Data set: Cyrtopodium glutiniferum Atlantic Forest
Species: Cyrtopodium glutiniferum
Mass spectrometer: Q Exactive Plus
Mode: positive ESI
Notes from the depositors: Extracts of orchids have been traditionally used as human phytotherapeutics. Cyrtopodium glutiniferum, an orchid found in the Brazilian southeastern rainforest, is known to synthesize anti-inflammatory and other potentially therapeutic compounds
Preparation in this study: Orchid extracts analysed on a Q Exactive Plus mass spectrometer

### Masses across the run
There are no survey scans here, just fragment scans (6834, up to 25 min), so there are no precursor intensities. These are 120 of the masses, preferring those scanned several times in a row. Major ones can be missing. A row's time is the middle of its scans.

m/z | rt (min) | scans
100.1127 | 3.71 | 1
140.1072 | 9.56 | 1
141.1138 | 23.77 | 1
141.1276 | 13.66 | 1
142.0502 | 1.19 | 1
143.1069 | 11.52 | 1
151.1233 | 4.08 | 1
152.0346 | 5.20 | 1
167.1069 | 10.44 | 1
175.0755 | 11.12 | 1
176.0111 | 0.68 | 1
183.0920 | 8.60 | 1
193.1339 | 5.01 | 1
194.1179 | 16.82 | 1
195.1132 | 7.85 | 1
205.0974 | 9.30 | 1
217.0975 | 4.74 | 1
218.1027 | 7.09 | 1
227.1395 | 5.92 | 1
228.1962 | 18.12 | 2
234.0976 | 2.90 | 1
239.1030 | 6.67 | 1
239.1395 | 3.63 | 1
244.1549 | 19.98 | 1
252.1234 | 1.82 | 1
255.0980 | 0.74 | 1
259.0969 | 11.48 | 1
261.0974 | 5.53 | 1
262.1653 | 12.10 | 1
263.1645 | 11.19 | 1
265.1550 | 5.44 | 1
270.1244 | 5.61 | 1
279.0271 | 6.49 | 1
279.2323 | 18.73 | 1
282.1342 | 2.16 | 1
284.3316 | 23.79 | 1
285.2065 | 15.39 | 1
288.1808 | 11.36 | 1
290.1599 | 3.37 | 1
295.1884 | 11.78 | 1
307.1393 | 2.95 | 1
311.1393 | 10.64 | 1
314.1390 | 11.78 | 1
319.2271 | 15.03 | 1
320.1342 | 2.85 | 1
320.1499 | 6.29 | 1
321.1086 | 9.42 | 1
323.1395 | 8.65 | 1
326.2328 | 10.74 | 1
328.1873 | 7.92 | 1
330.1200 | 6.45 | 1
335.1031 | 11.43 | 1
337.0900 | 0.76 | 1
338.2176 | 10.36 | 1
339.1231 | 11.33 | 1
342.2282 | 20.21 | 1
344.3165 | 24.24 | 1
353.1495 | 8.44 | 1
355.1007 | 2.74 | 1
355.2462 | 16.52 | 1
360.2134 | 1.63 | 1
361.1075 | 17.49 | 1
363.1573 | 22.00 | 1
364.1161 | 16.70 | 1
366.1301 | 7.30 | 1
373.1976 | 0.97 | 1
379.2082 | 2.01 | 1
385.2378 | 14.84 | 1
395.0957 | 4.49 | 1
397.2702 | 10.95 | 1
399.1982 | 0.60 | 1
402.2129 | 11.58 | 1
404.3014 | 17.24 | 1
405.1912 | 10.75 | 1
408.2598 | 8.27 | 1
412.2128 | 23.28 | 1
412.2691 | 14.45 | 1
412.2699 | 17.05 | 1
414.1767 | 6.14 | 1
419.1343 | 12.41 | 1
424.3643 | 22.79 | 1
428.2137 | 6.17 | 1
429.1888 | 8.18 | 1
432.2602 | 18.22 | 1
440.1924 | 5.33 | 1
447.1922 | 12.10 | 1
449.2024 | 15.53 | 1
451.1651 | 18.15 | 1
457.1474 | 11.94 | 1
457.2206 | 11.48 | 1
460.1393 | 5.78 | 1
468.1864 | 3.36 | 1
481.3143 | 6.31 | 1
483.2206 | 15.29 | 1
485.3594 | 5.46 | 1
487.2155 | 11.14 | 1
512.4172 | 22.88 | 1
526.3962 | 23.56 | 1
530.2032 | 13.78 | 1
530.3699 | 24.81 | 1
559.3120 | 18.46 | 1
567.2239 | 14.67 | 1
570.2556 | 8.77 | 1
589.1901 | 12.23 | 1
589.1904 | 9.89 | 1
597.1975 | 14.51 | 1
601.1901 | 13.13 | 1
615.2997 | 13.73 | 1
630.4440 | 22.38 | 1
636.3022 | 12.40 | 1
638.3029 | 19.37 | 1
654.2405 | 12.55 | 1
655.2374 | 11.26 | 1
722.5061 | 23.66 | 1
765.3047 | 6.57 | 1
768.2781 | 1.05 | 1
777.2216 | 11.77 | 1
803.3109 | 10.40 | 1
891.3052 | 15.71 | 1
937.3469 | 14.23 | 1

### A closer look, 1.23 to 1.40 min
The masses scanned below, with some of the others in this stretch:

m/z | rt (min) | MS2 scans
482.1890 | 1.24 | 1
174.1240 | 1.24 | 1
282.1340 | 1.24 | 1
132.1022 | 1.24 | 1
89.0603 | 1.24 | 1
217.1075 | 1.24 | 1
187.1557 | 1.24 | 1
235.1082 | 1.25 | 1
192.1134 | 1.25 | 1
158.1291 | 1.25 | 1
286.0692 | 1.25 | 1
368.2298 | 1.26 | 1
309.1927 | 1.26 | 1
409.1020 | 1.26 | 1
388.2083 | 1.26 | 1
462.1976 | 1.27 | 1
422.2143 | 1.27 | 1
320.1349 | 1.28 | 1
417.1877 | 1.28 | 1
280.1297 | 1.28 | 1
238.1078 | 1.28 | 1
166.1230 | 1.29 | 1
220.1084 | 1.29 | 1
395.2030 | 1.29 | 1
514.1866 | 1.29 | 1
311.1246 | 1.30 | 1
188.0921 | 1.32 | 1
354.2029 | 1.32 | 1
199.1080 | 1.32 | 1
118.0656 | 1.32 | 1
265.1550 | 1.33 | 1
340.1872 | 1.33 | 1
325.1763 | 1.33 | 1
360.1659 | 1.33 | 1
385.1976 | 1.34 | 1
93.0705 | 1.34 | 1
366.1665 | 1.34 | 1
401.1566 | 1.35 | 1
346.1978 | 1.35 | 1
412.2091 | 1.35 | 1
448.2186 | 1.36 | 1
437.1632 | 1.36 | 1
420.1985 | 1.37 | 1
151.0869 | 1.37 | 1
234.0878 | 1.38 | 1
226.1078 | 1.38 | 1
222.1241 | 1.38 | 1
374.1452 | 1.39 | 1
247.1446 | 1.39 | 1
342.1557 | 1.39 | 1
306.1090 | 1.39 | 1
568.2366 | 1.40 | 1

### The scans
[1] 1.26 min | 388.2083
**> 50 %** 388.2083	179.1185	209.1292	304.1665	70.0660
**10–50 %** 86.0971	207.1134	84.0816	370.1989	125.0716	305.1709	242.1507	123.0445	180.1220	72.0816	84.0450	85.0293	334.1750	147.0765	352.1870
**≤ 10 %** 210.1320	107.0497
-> Tentative composition C17H30N3O7+. (p = 0.53).
Peaks: 388.2083 precursor; 370.1989 C17H28N3O6+; 304.1665 C16H22N3O3+; 242.1507 C11H20N3O3+; 209.1292 C11H17N2O2+; 207.1134 C11H15N2O2+; 179.1185 C10H15N2O+; 147.0765 C5H11N2O3+; 125.0716 C6H9N2O+; 123.0445 C7H7O2+; 107.0497 C7H7O+; 86.0971 C5H12N+; 85.0293 C4H5O2+; 84.0816 C5H10N+; 84.0450 C4H6NO+; 72.0816 C4H10N+; 70.0660 C4H8N+
Chance of each structure for C17H29N3O7 [M+H]+: O=C(CNCCCCC1NC(=O)C2CCCN2C1=O)C(O)C(O)C(O)CO (in silico) 0.14; not listed 0.86

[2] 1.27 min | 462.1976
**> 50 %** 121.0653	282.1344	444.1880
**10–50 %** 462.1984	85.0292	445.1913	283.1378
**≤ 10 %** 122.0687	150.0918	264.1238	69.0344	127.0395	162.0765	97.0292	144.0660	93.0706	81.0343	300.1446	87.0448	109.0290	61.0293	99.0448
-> Ion formula C20H32NO11+; adduct and structure open. (p = 1.00).
Peaks: 462.1984 precursor; 444.1880 C20H30NO10+; 282.1344 C14H20NO5+; 264.1238 C14H18NO4+; 162.0765 C6H12NO4+; 150.0918 C9H12NO+; 144.0660 C6H10NO3+; 127.0395 C6H7O3+; 121.0653 C8H9O+; 97.0292 C5H5O2+; 85.0292 C4H5O2+; 69.0344 C4H5O+

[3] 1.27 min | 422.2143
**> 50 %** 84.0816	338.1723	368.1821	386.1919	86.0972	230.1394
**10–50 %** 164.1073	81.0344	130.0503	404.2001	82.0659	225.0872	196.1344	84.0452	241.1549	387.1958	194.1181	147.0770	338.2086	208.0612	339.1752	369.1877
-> C17H32N3O9+; most likely C17H31N3O9 as [M+H]+. No structure assigned. (p = 0.92). Likely class: Carboxylic acids and derivatives.
Peaks: 338.1723 C16H24N3O5+; 230.1394 C11H20NO4+; 225.0872 C10H13N2O4+; 208.0612 C10H10NO4+; 196.1344 C11H18NO2+; 194.1181 C11H16NO2+; 164.1073 C10H14NO+; 147.0770 C5H11N2O3+; 130.0503 C5H8NO3+; 86.0972 C5H12N+; 84.0816 C5H10N+; 84.0452 C4H6NO+; 82.0659 C5H8N+; 81.0344 C5H5O+

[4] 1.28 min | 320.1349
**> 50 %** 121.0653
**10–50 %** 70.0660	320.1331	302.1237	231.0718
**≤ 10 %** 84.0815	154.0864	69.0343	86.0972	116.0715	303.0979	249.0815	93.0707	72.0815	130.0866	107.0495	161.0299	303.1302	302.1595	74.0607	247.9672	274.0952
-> Tentative composition C13H22NO8+. (p = 0.77).
Peaks: 320.1331 precursor; 154.0864 C8H12NO2+; 130.0866 C6H12NO2+; 121.0653 C8H9O+; 116.0715 C5H10NO2+; 107.0495 C7H7O+; 93.0707 C7H9+; 86.0972 C5H12N+; 84.0815 C5H10N+; 74.0607 C3H8NO+; 72.0815 C4H10N+; 70.0660 C4H8N+; 69.0343 C4H5O+

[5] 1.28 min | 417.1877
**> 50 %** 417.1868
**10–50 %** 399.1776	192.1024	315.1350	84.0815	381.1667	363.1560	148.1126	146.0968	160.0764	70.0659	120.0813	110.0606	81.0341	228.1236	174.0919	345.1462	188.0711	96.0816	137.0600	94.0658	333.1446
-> Best formula C18H28N2O9 as [M+H]+; not identified further.
Peaks: 417.1868 precursor; 399.1776 C18H27N2O8+; 381.1667 C18H25N2O7+; 363.1560 C18H23N2O6+; 345.1462 C18H21N2O5+; 315.1350 C17H19N2O4+; 228.1236 C11H18NO4+; 192.1024 C11H14NO2+; 188.0711 C11H10NO2+; 174.0919 C11H12NO+; 160.0764 C10H10NO+; 148.1126 C10H14N+; 146.0968 C10H12N+; 137.0600 C8H9O2+; 120.0813 C8H10N+; 110.0606 C6H8NO+; 96.0816 C6H10N+; 94.0658 C6H8N+; 84.0815 C5H10N+; 81.0341 C5H5O+; 70.0659 C4H8N+

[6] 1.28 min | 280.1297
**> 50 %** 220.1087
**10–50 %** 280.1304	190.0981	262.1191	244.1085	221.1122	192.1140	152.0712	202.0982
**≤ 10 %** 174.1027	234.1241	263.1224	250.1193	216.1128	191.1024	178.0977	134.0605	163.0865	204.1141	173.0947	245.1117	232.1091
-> C13H18N3O4+; most likely C13H17N3O4 as [M+H]+. No structure assigned. (p = 0.83).
Peaks: 280.1304 precursor; 262.1191 C13H16N3O3+; 250.1193 C12H16N3O3+; 244.1085 C13H14N3O2+; 234.1241 C12H16N3O2+; 220.1087 C11H14N3O2+; 204.1141 C11H14N3O+; 202.0982 C11H12N3O+; 192.1140 C10H14N3O+; 190.0981 C10H12N3O+; 178.0977 C9H12N3O+; 174.1027 C10H12N3+; 163.0865 C9H11N2O+; 152.0712 C8H10NO2+; 134.0605 C8H8NO+

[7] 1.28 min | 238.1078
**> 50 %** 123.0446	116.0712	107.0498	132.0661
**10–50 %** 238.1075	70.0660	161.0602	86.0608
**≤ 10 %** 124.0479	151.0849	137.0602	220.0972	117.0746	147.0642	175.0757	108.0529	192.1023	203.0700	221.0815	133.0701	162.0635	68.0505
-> Ion formula C12H16NO4+; adduct and structure open. (p = 0.98).
Peaks: 238.1075 precursor; 220.0972 C12H14NO3+; 192.1023 C11H14NO2+; 175.0757 C11H11O2+; 161.0602 C10H9O2+; 137.0602 C8H9O2+; 132.0661 C5H10NO3+; 123.0446 C7H7O2+; 116.0712 C5H10NO2+; 107.0498 C7H7O+; 86.0608 C4H8NO+; 70.0660 C4H8N+

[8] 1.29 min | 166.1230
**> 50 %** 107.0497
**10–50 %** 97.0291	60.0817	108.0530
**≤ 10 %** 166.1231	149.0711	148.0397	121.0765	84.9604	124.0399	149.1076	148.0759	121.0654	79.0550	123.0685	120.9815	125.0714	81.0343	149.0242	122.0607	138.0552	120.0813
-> Ion formula C10H16NO+; adduct and structure open. (p = 1.00).
Peaks: 166.1231 precursor; 107.0497 C7H7O+; 60.0817 C3H10N+

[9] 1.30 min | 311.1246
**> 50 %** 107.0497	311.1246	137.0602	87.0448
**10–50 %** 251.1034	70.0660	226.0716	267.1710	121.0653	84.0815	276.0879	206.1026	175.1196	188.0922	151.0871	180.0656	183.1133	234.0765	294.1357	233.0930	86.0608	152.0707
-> C14H19N2O6+; most likely C14H18N2O6 as [M+H]+. No structure assigned. (p = 0.80).
Peaks: 311.1246 precursor; 276.0879 C14H14NO5+; 251.1034 C12H15N2O4+; 234.0765 C12H12NO4+; 233.0930 C12H13N2O3+; 226.0716 C10H12NO5+; 206.1026 C8H16NO5+; 188.0922 C8H14NO4+; 183.1133 C9H15N2O2+; 180.0656 C9H10NO3+; 152.0707 C8H10NO2+; 151.0871 C8H11N2O+; 137.0602 C8H9O2+; 121.0653 C8H9O+; 107.0497 C7H7O+; 87.0448 C4H7O2+; 86.0608 C4H8NO+; 84.0815 C5H10N+; 70.0660 C4H8N+

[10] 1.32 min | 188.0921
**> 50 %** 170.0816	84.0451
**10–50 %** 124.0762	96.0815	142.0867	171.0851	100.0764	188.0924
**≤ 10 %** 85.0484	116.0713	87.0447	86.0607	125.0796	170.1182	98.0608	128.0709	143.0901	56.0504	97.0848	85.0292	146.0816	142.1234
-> Ion formula C8H14NO4+; adduct and structure open. (p = 1.00). Likely class: Carboxylic acids and derivatives.
Peaks: 188.0924 precursor; 170.0816 C8H12NO3+; 142.0867 C7H12NO2+; 124.0762 C7H10NO+; 116.0713 C5H10NO2+; 100.0764 C5H10NO+; 96.0815 C6H10N+; 87.0447 C4H7O2+; 86.0607 C4H8NO+; 84.0451 C4H6NO+

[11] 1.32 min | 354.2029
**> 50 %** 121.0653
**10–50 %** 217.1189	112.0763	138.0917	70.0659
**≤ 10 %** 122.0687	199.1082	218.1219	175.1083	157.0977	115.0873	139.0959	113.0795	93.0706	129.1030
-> Formula only (level 4): C17H27N3O5, [M+H]+.
Peaks: 217.1189 C9H17N2O4+; 199.1082 C9H15N2O3+; 175.1083 C7H15N2O3+; 157.0977 C7H13N2O2+; 138.0917 C8H12NO+; 121.0653 C8H9O+; 115.0873 C5H11N2O+; 112.0763 C6H10NO+; 70.0659 C4H8N+

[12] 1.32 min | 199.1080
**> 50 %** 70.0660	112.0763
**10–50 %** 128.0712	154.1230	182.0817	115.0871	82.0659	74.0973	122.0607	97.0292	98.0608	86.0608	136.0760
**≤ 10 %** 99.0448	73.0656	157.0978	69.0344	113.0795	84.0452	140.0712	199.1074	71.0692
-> Ion formula C9H15N2O3+; adduct and structure open. (p = 1.00).
Peaks: 199.1074 precursor; 182.0817 C9H12NO3+; 157.0978 C7H13N2O2+; 140.0712 C7H10NO2+; 136.0760 C8H10NO+; 128.0712 C6H10NO2+; 122.0607 C7H8NO+; 115.0871 C5H11N2O+; 112.0763 C6H10NO+; 99.0448 C5H7O2+; 98.0608 C5H8NO+; 97.0292 C5H5O2+; 86.0608 C4H8NO+; 84.0452 C4H6NO+; 82.0659 C5H8N+; 74.0973 C4H12N+; 73.0656 C4H9O+; 70.0660 C4H8N+; 69.0344 C4H5O+

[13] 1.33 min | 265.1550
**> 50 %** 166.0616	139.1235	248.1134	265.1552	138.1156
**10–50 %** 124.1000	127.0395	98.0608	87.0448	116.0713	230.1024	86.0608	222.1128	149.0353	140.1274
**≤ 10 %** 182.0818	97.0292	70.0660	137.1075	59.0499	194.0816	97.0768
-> Tentative composition C14H21N2O3+. This ion alone may not settle the call. (p = 0.74).
Peaks: 265.1552 precursor; 222.1128 C12H16NO3+; 194.0816 C10H12NO3+; 182.0818 C9H12NO3+; 149.0353 C7H5N2O2+; 139.1235 C8H15N2+; 137.1075 C8H13N2+; 127.0395 C6H7O3+; 116.0713 C5H10NO2+; 98.0608 C5H8NO+; 97.0768 C5H9N2+; 97.0292 C5H5O2+; 87.0448 C4H7O2+; 86.0608 C4H8NO+; 70.0660 C4H8N+; 59.0499 C3H7O+

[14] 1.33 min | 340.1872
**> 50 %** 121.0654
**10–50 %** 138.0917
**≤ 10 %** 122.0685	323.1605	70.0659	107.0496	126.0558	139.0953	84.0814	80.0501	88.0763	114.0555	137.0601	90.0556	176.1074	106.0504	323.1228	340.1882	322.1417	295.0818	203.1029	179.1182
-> Ion formula C16H26N3O5+; adduct and structure open. (p = 0.99).
Peaks: 340.1882 precursor; 138.0917 C8H12NO+; 121.0654 C8H9O+

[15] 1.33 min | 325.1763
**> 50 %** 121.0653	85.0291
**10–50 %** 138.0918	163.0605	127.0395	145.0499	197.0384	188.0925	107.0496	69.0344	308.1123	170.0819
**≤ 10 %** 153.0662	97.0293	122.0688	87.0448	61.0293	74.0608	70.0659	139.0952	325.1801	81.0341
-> Low-mass fragments fit 170.0819 C8H12NO3+, 153.0662 C7H9N2O2+, 138.0918 C8H12NO+, 127.0395 C6H7O3+, 121.0653 C8H9O+, 107.0496 C7H7O+, 97.0293 C5H5O2+, 87.0448 C4H7O2+, 85.0291 C4H5O2+, 81.0341 C5H5O+, 74.0608 C3H8NO+, 70.0659 C4H8N+. Candidate ion formulas, none certain: C16H25N2O5+, score 0.50.

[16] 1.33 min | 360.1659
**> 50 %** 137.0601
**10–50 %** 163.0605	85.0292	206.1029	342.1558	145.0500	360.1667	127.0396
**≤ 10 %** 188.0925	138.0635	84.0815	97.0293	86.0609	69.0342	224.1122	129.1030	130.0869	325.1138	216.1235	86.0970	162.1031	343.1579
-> Ion formula C16H26NO8+; adduct and structure open. (p = 0.99).
Peaks: 360.1667 precursor; 342.1558 C16H24NO7+; 216.1235 C10H18NO4+; 206.1029 C8H16NO5+; 188.0925 C8H14NO4+; 163.0605 C6H11O5+; 145.0500 C6H9O4+; 137.0601 C8H9O2+; 130.0869 C6H12NO2+; 127.0396 C6H7O3+; 97.0293 C5H5O2+; 86.0970 C5H12N+; 86.0609 C4H8NO+; 85.0292 C4H5O2+; 84.0815 C5H10N+; 69.0342 C4H5O+

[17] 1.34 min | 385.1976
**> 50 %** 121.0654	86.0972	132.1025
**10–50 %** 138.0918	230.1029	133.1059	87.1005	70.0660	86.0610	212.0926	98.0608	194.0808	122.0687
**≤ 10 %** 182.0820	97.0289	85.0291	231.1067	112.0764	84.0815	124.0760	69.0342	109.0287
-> Tentative composition C18H29N2O7+. (p = 0.65).
Peaks: 230.1029 C10H16NO5+; 212.0926 C10H14NO4+; 182.0820 C9H12NO3+; 138.0918 C8H12NO+; 132.1025 C6H14NO2+; 124.0760 C7H10NO+; 121.0654 C8H9O+; 112.0764 C6H10NO+; 109.0287 C6H5O2+; 98.0608 C5H8NO+; 97.0289 C5H5O2+; 86.0972 C5H12N+; 86.0610 C4H8NO+; 85.0291 C4H5O2+; 84.0815 C5H10N+; 70.0660 C4H8N+; 69.0342 C4H5O+

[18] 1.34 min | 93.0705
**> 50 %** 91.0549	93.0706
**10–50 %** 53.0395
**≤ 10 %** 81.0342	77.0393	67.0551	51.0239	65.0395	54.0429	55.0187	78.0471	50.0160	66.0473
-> Low-mass fragments fit 91.0549 C7H7+. Commonly read as 91.0549 (benzyl or tropylium), though other structures fit.

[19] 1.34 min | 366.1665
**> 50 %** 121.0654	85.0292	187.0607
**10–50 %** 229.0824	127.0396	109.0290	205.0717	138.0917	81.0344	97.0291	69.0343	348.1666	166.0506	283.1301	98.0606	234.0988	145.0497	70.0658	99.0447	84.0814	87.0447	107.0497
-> Tentative composition C17H24N3O6+. This scan alone may not settle the call. (p = 0.77).
Peaks: 283.1301 C13H19N2O5+; 234.0988 C9H16NO6+; 229.0824 C9H13N2O5+; 205.0717 C8H13O6+; 187.0607 C8H11O5+; 166.0506 C8H8NO3+; 145.0497 C6H9O4+; 138.0917 C8H12NO+; 127.0396 C6H7O3+; 121.0654 C8H9O+; 109.0290 C6H5O2+; 107.0497 C7H7O+; 99.0447 C5H7O2+; 98.0606 C5H8NO+; 97.0291 C5H5O2+; 87.0447 C4H7O2+; 85.0292 C4H5O2+; 84.0814 C5H10N+; 81.0344 C5H5O+; 70.0658 C4H8N+; 69.0343 C4H5O+

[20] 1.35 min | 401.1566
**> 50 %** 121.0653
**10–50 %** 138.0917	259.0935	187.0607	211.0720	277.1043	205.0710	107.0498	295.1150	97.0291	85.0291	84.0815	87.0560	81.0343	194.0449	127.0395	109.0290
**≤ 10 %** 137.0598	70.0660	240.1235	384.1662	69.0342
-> Tentative composition C17H25N2O9+. (p = 0.65).
Peaks: 295.1150 C10H19N2O8+; 277.1043 C10H17N2O7+; 259.0935 C10H15N2O6+; 240.1235 C12H18NO4+; 211.0720 C9H11N2O4+; 205.0710 C8H13O6+; 194.0449 C9H8NO4+; 187.0607 C8H11O5+; 138.0917 C8H12NO+; 137.0598 C8H9O2+; 127.0395 C6H7O3+; 121.0653 C8H9O+; 109.0290 C6H5O2+; 107.0498 C7H7O+; 97.0291 C5H5O2+; 87.0560 C3H7N2O+; 85.0291 C4H5O2+; 84.0815 C5H10N+; 81.0343 C5H5O+; 70.0660 C4H8N+; 69.0342 C4H5O+

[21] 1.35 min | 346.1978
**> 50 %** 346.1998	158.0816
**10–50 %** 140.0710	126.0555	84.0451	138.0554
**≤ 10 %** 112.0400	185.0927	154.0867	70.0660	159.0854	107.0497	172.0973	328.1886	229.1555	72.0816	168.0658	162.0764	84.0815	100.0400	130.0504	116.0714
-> C15H28N3O6+; most likely C15H27N3O6 as [M+H]+. No structure assigned. (p = 0.93). Likely class: Carboxylic acids and derivatives.
Peaks: 346.1998 precursor; 328.1886 C15H26N3O5+; 229.1555 C11H21N2O3+; 185.0927 C8H13N2O3+; 172.0973 C8H14NO3+; 168.0658 C8H10NO3+; 162.0764 C6H12NO4+; 158.0816 C7H12NO3+; 154.0867 C8H12NO2+; 140.0710 C7H10NO2+; 138.0554 C7H8NO2+; 130.0504 C5H8NO3+; 126.0555 C6H8NO2+; 112.0400 C5H6NO2+; 107.0497 C7H7O+; 100.0400 C4H6NO2+; 84.0815 C5H10N+; 84.0451 C4H6NO+; 72.0816 C4H10N+; 70.0660 C4H8N+

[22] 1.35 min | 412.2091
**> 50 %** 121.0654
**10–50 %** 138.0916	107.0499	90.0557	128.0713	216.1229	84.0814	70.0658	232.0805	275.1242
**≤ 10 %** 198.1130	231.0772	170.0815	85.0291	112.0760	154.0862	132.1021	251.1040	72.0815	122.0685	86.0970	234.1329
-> Low-mass fragments fit 138.0916 C8H12NO+, 128.0713 C6H10NO2+, 121.0654 C8H9O+, 107.0499 C7H7O+, 90.0557 C3H8NO2+, 84.0814 C5H10N+, 70.0658 C4H8N+.

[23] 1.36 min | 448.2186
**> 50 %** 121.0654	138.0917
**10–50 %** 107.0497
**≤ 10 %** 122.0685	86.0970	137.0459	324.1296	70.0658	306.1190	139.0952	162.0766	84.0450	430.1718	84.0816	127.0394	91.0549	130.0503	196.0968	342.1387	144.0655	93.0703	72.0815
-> Candidate ion formulas, none certain: C20H34NO10+, score 0.87. Under C20H34NO10+: peaks explained: 324.1296 C12H22NO9+, 306.1190 C12H20NO8+, 162.0766 C6H12NO4+, 137.0459 C4H9O5+, 121.0654 C8H9O+, 107.0497 C7H7O+.

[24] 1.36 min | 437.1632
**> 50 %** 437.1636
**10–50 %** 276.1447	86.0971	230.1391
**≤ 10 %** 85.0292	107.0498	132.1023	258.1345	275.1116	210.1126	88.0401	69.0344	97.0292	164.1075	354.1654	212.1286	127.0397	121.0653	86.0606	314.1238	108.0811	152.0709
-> Losses from the precursor: C6H10O5 to 275.1116. Low-mass fragments fit 164.1075 C10H14NO+, 132.1023 C6H14NO2+, 127.0397 C6H7O3+, 121.0653 C8H9O+, 108.0811 C7H10N+, 107.0498 C7H7O+, 97.0292 C5H5O2+, 88.0401 C3H6NO2+, 86.0971 C5H12N+, 86.0606 C4H8NO+, 85.0292 C4H5O2+. Commonly read as 86.0971 (leucine or isoleucine immonium), though other structures fit.

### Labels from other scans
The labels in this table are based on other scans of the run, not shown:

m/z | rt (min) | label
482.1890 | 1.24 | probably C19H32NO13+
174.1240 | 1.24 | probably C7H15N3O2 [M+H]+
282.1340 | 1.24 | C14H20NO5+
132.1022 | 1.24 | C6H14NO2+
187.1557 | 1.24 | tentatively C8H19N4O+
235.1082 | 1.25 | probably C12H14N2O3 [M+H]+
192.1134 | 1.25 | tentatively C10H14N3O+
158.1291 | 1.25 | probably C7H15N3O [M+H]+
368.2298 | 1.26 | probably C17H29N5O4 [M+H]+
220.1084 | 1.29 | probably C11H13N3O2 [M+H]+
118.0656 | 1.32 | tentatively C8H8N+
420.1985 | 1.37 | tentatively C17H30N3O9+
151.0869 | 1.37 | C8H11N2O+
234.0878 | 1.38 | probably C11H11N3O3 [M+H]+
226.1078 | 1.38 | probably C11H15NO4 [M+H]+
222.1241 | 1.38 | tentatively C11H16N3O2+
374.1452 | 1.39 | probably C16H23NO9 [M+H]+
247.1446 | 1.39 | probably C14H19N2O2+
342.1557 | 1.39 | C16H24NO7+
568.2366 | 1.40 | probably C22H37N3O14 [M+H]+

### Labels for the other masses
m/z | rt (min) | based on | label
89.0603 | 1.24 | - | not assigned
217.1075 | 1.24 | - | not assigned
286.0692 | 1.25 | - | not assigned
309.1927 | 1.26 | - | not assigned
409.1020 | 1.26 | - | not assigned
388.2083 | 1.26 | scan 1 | tentatively C17H30N3O7+
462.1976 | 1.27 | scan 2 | C20H32NO11+
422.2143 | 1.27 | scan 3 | probably C17H31N3O9 [M+H]+
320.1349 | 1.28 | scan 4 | tentatively C13H22NO8+
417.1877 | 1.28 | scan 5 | probably C18H28N2O9 [M+H]+
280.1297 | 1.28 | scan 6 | probably C13H17N3O4 [M+H]+
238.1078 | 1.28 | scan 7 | C12H16NO4+
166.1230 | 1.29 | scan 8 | C10H16NO+
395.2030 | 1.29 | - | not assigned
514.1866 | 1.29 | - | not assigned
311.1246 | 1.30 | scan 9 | probably C14H18N2O6 [M+H]+
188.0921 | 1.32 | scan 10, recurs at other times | C8H14NO4+ (perhaps background, or a peak's tail)
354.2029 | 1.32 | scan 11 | probably C17H27N3O5 [M+H]+
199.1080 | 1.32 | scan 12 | C9H15N2O3+
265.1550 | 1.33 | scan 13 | tentatively C14H21N2O3+
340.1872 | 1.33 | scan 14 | C16H26N3O5+
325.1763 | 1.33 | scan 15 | not assigned
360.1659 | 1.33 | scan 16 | C16H26NO8+
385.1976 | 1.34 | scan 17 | tentatively C18H29N2O7+
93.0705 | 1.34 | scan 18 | not assigned
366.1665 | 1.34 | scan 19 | tentatively C17H24N3O6+
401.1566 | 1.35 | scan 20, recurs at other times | tentatively C17H25N2O9+ (perhaps background, or a peak's tail)
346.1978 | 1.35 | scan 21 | probably C15H27N3O6 [M+H]+
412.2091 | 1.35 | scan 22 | not assigned
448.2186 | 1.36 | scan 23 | not assigned
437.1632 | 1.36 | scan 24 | not assigned
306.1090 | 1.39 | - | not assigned